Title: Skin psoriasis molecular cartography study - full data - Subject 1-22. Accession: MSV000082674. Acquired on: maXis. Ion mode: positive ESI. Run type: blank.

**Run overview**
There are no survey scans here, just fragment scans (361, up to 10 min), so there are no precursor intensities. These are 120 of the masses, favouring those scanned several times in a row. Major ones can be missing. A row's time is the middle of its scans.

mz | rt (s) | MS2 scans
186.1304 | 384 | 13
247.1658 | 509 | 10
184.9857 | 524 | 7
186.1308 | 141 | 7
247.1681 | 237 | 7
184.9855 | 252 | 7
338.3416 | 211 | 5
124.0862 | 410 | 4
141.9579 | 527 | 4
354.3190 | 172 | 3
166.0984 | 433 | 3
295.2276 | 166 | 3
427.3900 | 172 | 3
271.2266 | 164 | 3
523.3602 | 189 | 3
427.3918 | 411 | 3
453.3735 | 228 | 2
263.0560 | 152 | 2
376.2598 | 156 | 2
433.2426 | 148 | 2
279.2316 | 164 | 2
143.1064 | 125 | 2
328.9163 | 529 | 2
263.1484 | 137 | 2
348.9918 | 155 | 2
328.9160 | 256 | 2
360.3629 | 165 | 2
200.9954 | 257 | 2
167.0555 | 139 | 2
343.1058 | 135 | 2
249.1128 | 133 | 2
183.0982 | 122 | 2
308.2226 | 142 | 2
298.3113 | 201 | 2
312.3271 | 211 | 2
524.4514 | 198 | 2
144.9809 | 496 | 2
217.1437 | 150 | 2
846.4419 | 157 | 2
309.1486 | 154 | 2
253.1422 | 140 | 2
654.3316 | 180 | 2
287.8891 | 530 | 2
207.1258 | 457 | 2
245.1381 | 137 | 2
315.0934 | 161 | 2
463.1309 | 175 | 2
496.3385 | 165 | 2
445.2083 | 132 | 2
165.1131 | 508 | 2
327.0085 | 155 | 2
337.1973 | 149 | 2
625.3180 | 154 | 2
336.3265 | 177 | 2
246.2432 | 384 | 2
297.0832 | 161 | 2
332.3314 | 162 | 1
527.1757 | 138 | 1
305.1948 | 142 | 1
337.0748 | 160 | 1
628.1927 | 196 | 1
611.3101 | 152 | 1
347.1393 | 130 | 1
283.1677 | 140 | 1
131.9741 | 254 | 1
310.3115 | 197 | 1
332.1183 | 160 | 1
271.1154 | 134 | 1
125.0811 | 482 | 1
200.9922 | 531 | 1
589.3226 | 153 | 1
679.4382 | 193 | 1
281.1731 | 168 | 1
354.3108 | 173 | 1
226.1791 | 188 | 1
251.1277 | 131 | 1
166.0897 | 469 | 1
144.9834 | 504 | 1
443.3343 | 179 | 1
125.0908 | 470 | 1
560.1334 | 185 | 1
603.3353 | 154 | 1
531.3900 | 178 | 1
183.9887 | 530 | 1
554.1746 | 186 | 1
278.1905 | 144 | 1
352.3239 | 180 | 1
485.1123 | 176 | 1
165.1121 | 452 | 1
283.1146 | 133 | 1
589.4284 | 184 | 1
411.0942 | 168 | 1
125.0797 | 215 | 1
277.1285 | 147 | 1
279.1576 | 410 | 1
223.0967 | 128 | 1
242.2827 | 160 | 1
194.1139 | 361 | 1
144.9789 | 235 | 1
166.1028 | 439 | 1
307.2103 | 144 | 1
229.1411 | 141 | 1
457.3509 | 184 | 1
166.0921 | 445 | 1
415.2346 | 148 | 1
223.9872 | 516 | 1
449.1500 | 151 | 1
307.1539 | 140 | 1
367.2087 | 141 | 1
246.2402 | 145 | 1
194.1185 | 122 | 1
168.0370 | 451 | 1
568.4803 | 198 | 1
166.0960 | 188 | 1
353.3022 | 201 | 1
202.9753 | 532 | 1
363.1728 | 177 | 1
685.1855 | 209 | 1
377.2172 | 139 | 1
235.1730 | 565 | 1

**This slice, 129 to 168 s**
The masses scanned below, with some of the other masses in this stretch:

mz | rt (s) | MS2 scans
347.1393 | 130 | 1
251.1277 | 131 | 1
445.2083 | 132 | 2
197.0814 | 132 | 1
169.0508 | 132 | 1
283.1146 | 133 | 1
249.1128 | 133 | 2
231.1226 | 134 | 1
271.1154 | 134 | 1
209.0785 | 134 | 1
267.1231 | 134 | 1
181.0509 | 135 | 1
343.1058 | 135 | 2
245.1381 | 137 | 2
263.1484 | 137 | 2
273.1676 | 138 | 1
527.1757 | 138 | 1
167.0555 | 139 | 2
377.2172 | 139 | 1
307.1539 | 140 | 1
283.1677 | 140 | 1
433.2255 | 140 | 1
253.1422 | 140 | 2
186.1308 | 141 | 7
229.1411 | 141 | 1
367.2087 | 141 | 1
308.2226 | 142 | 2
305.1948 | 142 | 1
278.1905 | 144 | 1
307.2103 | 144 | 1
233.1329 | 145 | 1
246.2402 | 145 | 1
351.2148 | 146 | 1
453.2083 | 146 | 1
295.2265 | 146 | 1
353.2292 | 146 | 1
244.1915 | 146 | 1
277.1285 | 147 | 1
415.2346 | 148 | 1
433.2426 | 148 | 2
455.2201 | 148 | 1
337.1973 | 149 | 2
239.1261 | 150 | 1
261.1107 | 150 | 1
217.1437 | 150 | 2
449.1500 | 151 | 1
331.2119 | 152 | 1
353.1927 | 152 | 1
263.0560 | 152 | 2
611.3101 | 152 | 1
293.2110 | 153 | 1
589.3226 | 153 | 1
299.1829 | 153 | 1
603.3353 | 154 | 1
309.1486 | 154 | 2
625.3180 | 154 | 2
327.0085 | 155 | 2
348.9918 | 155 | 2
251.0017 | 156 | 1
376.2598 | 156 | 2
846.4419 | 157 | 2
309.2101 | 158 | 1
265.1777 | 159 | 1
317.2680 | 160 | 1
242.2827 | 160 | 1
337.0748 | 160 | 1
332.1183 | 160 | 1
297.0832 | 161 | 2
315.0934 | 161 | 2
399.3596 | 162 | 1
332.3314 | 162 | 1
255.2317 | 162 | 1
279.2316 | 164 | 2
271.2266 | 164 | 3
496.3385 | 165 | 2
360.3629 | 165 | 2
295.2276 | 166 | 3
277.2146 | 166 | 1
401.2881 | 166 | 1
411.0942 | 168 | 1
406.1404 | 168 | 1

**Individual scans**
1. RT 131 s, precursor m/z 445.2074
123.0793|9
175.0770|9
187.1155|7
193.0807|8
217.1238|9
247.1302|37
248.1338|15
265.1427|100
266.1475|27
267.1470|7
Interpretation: Precursor loses C6H12O6 to 265.1427. Best ion formula, uncertain: C21H33O10+. This scan alone may not settle the call. (p = 0.89)

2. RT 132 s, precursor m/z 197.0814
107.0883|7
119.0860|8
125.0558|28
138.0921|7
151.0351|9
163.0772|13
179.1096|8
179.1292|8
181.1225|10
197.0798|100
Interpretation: Best ion formula, uncertain: C10H13O4+. This scan alone may not settle the call.

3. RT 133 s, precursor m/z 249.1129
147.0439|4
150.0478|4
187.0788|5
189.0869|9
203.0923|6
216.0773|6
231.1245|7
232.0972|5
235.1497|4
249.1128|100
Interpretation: Best ion formula, uncertain: C14H17O4+. This scan alone may not settle the call.

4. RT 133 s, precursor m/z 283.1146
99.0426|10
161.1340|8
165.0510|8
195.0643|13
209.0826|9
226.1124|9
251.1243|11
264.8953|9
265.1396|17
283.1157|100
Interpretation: Best ion formula, uncertain: C12H20NaO6+.

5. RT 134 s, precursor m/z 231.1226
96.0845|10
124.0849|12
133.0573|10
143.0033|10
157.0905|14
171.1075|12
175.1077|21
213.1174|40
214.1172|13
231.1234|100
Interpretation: Best ion formula, uncertain: C11H19O5+. Another ion of the same compound would help confirm this. Much of the strong signal is not assigned to this ion.

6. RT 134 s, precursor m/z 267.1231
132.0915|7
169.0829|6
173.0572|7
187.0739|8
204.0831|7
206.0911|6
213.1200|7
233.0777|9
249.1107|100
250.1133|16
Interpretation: Best ion formula, uncertain: C14H19O5+. Another ion of the same compound would help confirm this. (p = 0.65)

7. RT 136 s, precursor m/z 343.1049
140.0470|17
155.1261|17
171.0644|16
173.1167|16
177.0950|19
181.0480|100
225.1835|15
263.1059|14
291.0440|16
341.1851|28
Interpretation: Best ion formula, uncertain: C15H19O9+. This scan alone may not settle the call. Much of the strong signal is not assigned to this ion.

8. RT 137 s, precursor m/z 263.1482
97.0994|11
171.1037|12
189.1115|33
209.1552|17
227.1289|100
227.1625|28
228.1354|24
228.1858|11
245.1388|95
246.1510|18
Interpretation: Precursor loses H2O to 245.1388. Best ion formula, uncertain: C12H23O6+. Another ion of the same compound would help confirm this. (p = 0.67)

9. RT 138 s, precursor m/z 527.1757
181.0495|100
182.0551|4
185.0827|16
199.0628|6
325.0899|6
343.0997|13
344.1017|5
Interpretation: Assigned product ions: 343.0997 C15H19O9+, 181.0495 C9H9O4+. Tentatively COc1cc(C(=O)OCC2OC(Oc3cc(OC)c(OC)c(OC)c3)C(O)C(O)C2O)cc(OC)c1O or a related isomer (C24H30O13, [M+H]+). (p = 0.52). Likely class: Tannins.
Structure candidates for C24H30O13 [M+H]+, most likely first:
COc1cc(C(=O)OCC2OC(Oc3cc(OC)c(OC)c(OC)c3)C(O)C(O)C2O)cc(OC)c1O (12%)
COc1cc(OC)c(OC2OC(COC(=O)c3cc(OC)c(O)c(OC)c3)C(O)C(O)C2O)c(OC)c1 (in silico) (4%)
something else (84%)

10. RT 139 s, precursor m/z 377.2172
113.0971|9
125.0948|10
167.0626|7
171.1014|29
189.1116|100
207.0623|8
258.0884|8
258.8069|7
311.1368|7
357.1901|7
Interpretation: Fragment formulas: 189.1116 C9H17O4+, 171.1014 C9H15O3+, 125.0948 C8H13O+, 113.0971 C7H13O+. Best ion formula, uncertain: C18H33O8+. (p = 0.83)

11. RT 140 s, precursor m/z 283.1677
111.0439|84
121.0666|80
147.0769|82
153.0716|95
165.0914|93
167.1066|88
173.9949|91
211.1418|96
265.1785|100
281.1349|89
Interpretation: Best ion formula, uncertain: C19H23O2+. This scan alone may not settle the call. Much of the strong signal is not assigned to this ion.

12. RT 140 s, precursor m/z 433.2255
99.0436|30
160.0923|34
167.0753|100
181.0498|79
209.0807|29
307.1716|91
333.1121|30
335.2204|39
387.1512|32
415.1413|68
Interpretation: No formula scored well. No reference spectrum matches.

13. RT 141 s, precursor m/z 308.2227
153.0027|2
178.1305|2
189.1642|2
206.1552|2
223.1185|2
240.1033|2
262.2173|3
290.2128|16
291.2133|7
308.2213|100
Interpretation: Precursor loses H2O to 290.2128, CH2O2 to 262.2173. Fragment formulas: 290.2128 C18H28NO2+, 262.2173 C17H28NO+, 206.1552 C13H20NO+, 189.1642 C14H21+. Ion C18H30NO3+, likely [M+H]+ of C18H29NO3; structure open. (p = 0.82).
Structure candidates for C18H29NO3 [M+H]+, most likely first:
O=C(O)CC1(CN2CC3(CCCCC3)CC2=O)CCCCC1 (38%)
something else (62%)

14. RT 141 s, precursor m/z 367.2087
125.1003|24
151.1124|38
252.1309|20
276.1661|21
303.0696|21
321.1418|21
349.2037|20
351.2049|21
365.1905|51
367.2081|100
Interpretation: Best ion formula, uncertain: C18H32NaO6+. The call may need more than this one scan.

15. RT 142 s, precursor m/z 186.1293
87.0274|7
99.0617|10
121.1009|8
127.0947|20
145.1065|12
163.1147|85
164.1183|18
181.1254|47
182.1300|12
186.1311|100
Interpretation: No formula scored well. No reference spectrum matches.

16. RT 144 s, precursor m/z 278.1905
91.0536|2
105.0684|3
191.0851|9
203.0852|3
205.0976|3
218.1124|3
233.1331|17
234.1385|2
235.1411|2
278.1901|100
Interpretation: Precursor loses C2H7N to 233.1331. Candidate ion formulas, none certain: C20H24N+ 0.91. The first would be C20H23N as [M+H]+. Assuming C20H24N+: fragments: 233.1331 C18H17+, 191.0851 C15H11+, 91.0536 C7H7+. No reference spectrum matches.

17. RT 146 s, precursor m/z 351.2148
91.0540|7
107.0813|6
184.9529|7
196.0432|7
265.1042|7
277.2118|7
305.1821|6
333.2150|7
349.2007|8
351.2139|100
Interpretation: Best ion formula, uncertain: C20H31O5+. This scan alone may not settle the call.

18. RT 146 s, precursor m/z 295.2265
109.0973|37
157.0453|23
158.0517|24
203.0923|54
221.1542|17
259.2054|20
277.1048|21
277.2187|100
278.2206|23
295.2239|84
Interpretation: Precursor loses 2 H2O to 259.2054. Assigned product ions: 259.2054 C18H27O+, 221.1542 C14H21O2+. Ion formula C18H31O3+; adduct and structure open. Much of the strong signal is not assigned to this ion.

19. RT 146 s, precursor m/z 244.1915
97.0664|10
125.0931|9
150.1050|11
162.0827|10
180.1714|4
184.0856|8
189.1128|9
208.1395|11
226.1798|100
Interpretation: Precursor loses H2O to 226.1798. Best ion formula, uncertain: C13H26NO3+. (p = 0.74)

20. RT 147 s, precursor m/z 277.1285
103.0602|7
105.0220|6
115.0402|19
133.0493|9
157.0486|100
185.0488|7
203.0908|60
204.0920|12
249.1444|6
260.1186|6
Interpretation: [M+H]+ of C12H20O7; best candidate, uncertain: Triethyl citrate, CCOC(=O)CC(O)(CC(=O)OCC)C(=O)OCC. This scan alone may not settle the call. (p = 0.53).
Structure candidates for C12H20O7 [M+H]+, most likely first:
Triethyl citrate, CCOC(=O)CC(O)(CC(=O)OCC)C(=O)OCC (53%)
something else (47%)

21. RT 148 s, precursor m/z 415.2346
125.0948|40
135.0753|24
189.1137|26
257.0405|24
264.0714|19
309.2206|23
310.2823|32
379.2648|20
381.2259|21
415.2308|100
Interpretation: Best ion formula, uncertain: C21H35O8+. Another ion of the same compound would help confirm this. Much of the strong signal is not assigned to this ion.

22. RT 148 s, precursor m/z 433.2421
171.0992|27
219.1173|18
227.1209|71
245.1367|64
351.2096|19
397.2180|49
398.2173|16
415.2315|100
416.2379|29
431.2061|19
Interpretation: Precursor loses H2O to 415.2315. Ion formula C21H37O9+; adduct and structure open. This scan alone may not settle the call.

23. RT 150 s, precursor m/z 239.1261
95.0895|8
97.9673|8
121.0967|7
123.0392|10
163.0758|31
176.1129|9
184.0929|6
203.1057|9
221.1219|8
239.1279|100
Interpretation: Precursor loses 2 H2O to 203.1057. Best ion formula, uncertain: C13H19O4+. This scan alone may not settle the call.

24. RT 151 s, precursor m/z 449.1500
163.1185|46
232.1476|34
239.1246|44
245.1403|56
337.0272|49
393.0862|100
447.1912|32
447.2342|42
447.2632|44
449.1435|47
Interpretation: Precursor loses C4H8 to 393.0862. No formula scored well. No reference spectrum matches.

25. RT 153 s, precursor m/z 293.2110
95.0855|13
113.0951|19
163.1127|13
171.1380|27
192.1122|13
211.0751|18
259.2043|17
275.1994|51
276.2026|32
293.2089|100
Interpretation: Precursor loses H2O to 275.1994. Fragments: 275.1994 C18H27O2+, 171.1380 C10H19O2+. Ion C18H29O3+, likely [M+H]+ of C18H28O3; structure open.

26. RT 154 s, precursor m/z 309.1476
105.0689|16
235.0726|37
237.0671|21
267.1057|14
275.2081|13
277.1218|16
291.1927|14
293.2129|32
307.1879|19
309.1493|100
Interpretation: Precursor loses CH4O to 277.1218. No formula scored well. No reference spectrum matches.

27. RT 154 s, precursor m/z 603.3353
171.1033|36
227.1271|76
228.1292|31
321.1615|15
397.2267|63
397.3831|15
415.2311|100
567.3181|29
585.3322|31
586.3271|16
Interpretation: Best ion formula, uncertain: C30H51O12+. This scan alone may not settle the call.

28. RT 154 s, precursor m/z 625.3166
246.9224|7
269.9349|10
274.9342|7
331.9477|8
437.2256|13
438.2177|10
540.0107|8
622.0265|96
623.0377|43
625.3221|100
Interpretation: Best ion formula, uncertain: C30H50NaO12+. Another ion of the same compound would help confirm this. Much of the strong signal is not assigned to this ion.

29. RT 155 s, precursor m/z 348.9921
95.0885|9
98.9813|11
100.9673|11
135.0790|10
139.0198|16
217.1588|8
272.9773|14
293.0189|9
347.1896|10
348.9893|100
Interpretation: Best ion formula, uncertain: C9H18Cl3NaO4P+. Another ion of the same compound would help confirm this.

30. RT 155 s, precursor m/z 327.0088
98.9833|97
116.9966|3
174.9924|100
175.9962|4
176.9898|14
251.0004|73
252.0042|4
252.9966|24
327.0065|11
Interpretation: Best ion formula, uncertain: C9H19Cl3O4P+.

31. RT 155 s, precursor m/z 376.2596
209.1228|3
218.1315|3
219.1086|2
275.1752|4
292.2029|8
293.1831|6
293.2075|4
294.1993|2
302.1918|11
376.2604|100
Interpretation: Peaks explained: 292.2029 C16H26N3O2+, 275.1752 C16H23N2O2+. Best ion formula, uncertain: C21H34N3O3+.

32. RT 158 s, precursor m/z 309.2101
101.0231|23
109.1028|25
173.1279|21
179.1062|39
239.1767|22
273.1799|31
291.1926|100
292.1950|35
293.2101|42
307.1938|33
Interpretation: Fragments with one fitting formula: 101.0231 C4H5O3+. No formula scored well. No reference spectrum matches.

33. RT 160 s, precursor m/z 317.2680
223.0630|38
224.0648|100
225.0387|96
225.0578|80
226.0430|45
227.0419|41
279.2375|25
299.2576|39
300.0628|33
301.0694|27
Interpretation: Precursor loses H2O to 299.2576. Best ion formula, uncertain: C18H37O4+. Much of the strong signal is not assigned to this ion.

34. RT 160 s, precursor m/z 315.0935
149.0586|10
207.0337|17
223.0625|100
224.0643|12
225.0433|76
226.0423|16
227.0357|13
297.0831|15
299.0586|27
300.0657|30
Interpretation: Likely siloxane background ion. This scan alone may not settle the call. (p = 0.92)

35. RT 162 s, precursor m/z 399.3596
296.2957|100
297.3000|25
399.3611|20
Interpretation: Likely pendecamaine, CCCCCCCCCCCCCCCC(=O)NCCC[N+](C)(C)CC(=O)[O-] or a close isomer (C23H46N2O3, [M+H]+). This scan alone may not settle the call. (p = 0.75)

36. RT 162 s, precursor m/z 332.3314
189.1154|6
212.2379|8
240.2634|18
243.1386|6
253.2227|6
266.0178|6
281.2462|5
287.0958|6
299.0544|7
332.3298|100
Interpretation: Best ion formula, uncertain: C23H42N+.

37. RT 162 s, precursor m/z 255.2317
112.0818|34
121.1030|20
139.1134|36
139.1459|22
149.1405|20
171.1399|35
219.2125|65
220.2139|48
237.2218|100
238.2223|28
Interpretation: Precursor loses H2O to 237.2218. No formula scored well. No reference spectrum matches.

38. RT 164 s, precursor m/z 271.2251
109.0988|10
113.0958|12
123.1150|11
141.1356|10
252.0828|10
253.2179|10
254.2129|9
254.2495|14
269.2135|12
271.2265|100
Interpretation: Ion formula C16H31O3+; adduct and structure open. This scan alone may not settle the call.

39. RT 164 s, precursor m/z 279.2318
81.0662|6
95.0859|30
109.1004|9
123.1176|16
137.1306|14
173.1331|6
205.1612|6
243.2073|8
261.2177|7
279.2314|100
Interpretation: Ion formula C18H31O2+; adduct and structure open. This scan alone may not settle the call.

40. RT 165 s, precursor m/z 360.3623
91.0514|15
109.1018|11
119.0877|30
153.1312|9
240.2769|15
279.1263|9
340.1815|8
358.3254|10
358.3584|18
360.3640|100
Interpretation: Best ion formula, uncertain: C25H46N+.

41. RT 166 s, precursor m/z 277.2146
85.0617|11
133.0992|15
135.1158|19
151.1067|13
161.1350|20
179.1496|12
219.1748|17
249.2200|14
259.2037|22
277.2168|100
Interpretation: Precursor loses H2O to 259.2037, CO to 249.2200. No formula scored well. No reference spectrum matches.

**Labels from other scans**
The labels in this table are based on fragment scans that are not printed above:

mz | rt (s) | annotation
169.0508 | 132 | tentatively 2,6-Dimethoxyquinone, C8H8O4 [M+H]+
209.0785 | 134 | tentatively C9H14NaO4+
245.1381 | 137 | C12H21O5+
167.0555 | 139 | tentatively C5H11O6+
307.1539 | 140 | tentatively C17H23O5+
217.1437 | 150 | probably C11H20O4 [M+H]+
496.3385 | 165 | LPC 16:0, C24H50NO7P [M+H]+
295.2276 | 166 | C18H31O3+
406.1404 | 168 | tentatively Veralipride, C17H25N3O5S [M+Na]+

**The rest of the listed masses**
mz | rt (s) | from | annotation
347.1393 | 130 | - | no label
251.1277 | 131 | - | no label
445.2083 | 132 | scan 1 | tentatively C21H33O10+
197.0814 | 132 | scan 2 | tentatively C10H13O4+
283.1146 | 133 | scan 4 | tentatively C12H20NaO6+
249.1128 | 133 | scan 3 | tentatively C14H17O4+
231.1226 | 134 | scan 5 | tentatively C11H19O5+ (the spectrum may be mixed)
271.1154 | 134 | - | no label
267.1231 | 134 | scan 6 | tentatively C14H19O5+
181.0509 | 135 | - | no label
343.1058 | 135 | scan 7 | tentatively C15H19O9+ (the spectrum may be mixed)
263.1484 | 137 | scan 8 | tentatively C12H23O6+
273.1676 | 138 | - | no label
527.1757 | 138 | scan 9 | tentatively COc1cc(C(=O)OCC2OC(Oc3cc(OC)c(OC)c(OC)c3)C(O)C(O)C2O)cc(OC)c1O or an isomer, C24H30O13 [M+H]+
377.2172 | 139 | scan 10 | tentatively C18H33O8+
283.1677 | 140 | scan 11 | tentatively C19H23O2+ (the spectrum may be mixed)
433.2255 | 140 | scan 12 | no label
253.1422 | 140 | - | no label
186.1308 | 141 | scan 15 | no label
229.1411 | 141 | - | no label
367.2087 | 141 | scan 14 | tentatively C18H32NaO6+
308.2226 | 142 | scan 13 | probably C18H29NO3 [M+H]+
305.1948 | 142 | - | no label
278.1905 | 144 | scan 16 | no label
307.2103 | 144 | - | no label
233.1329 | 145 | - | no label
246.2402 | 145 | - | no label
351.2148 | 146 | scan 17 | tentatively C20H31O5+
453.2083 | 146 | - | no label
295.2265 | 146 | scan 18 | probably C18H31O3+ (the spectrum may be mixed)
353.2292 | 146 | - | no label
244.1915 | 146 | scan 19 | tentatively C13H26NO3+
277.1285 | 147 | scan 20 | tentatively Triethyl citrate, C12H20O7 [M+H]+, usually a lab contaminant
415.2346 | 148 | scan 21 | tentatively C21H35O8+ (the spectrum may be mixed)
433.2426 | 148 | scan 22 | probably C21H37O9+
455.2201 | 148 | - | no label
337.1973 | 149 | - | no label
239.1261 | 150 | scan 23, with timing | tentatively C13H19O4+, though it may just be [M+Na]+ of the molecule that gives 217.1437 (C11H20O4)
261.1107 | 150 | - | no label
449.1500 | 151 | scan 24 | no label
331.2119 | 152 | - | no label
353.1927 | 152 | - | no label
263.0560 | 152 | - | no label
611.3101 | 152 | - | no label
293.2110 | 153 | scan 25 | probably C18H28O3 [M+H]+
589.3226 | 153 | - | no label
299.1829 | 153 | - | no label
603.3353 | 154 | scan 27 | tentatively C30H51O12+
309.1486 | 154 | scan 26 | no label
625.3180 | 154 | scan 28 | tentatively C30H50NaO12+ (the spectrum may be mixed)
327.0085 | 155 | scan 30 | tentatively C9H19Cl3O4P+
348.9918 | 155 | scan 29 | tentatively C9H18Cl3NaO4P+
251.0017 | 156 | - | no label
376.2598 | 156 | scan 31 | tentatively C21H34N3O3+
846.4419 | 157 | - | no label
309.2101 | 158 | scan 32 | no label
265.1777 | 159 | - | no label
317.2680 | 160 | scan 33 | tentatively C18H37O4+ (the spectrum may be mixed)
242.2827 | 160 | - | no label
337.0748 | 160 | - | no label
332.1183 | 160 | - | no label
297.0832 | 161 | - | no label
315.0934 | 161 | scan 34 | probably a siloxane background ion
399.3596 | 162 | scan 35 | likely pendecamaine or an isomer, C23H46N2O3 [M+H]+, usually a lab contaminant
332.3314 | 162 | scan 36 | tentatively C23H42N+
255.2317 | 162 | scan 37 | no label
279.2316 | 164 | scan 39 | probably C18H31O2+
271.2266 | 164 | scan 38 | probably C16H31O3+
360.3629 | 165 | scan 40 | tentatively C25H46N+
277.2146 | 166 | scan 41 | no label
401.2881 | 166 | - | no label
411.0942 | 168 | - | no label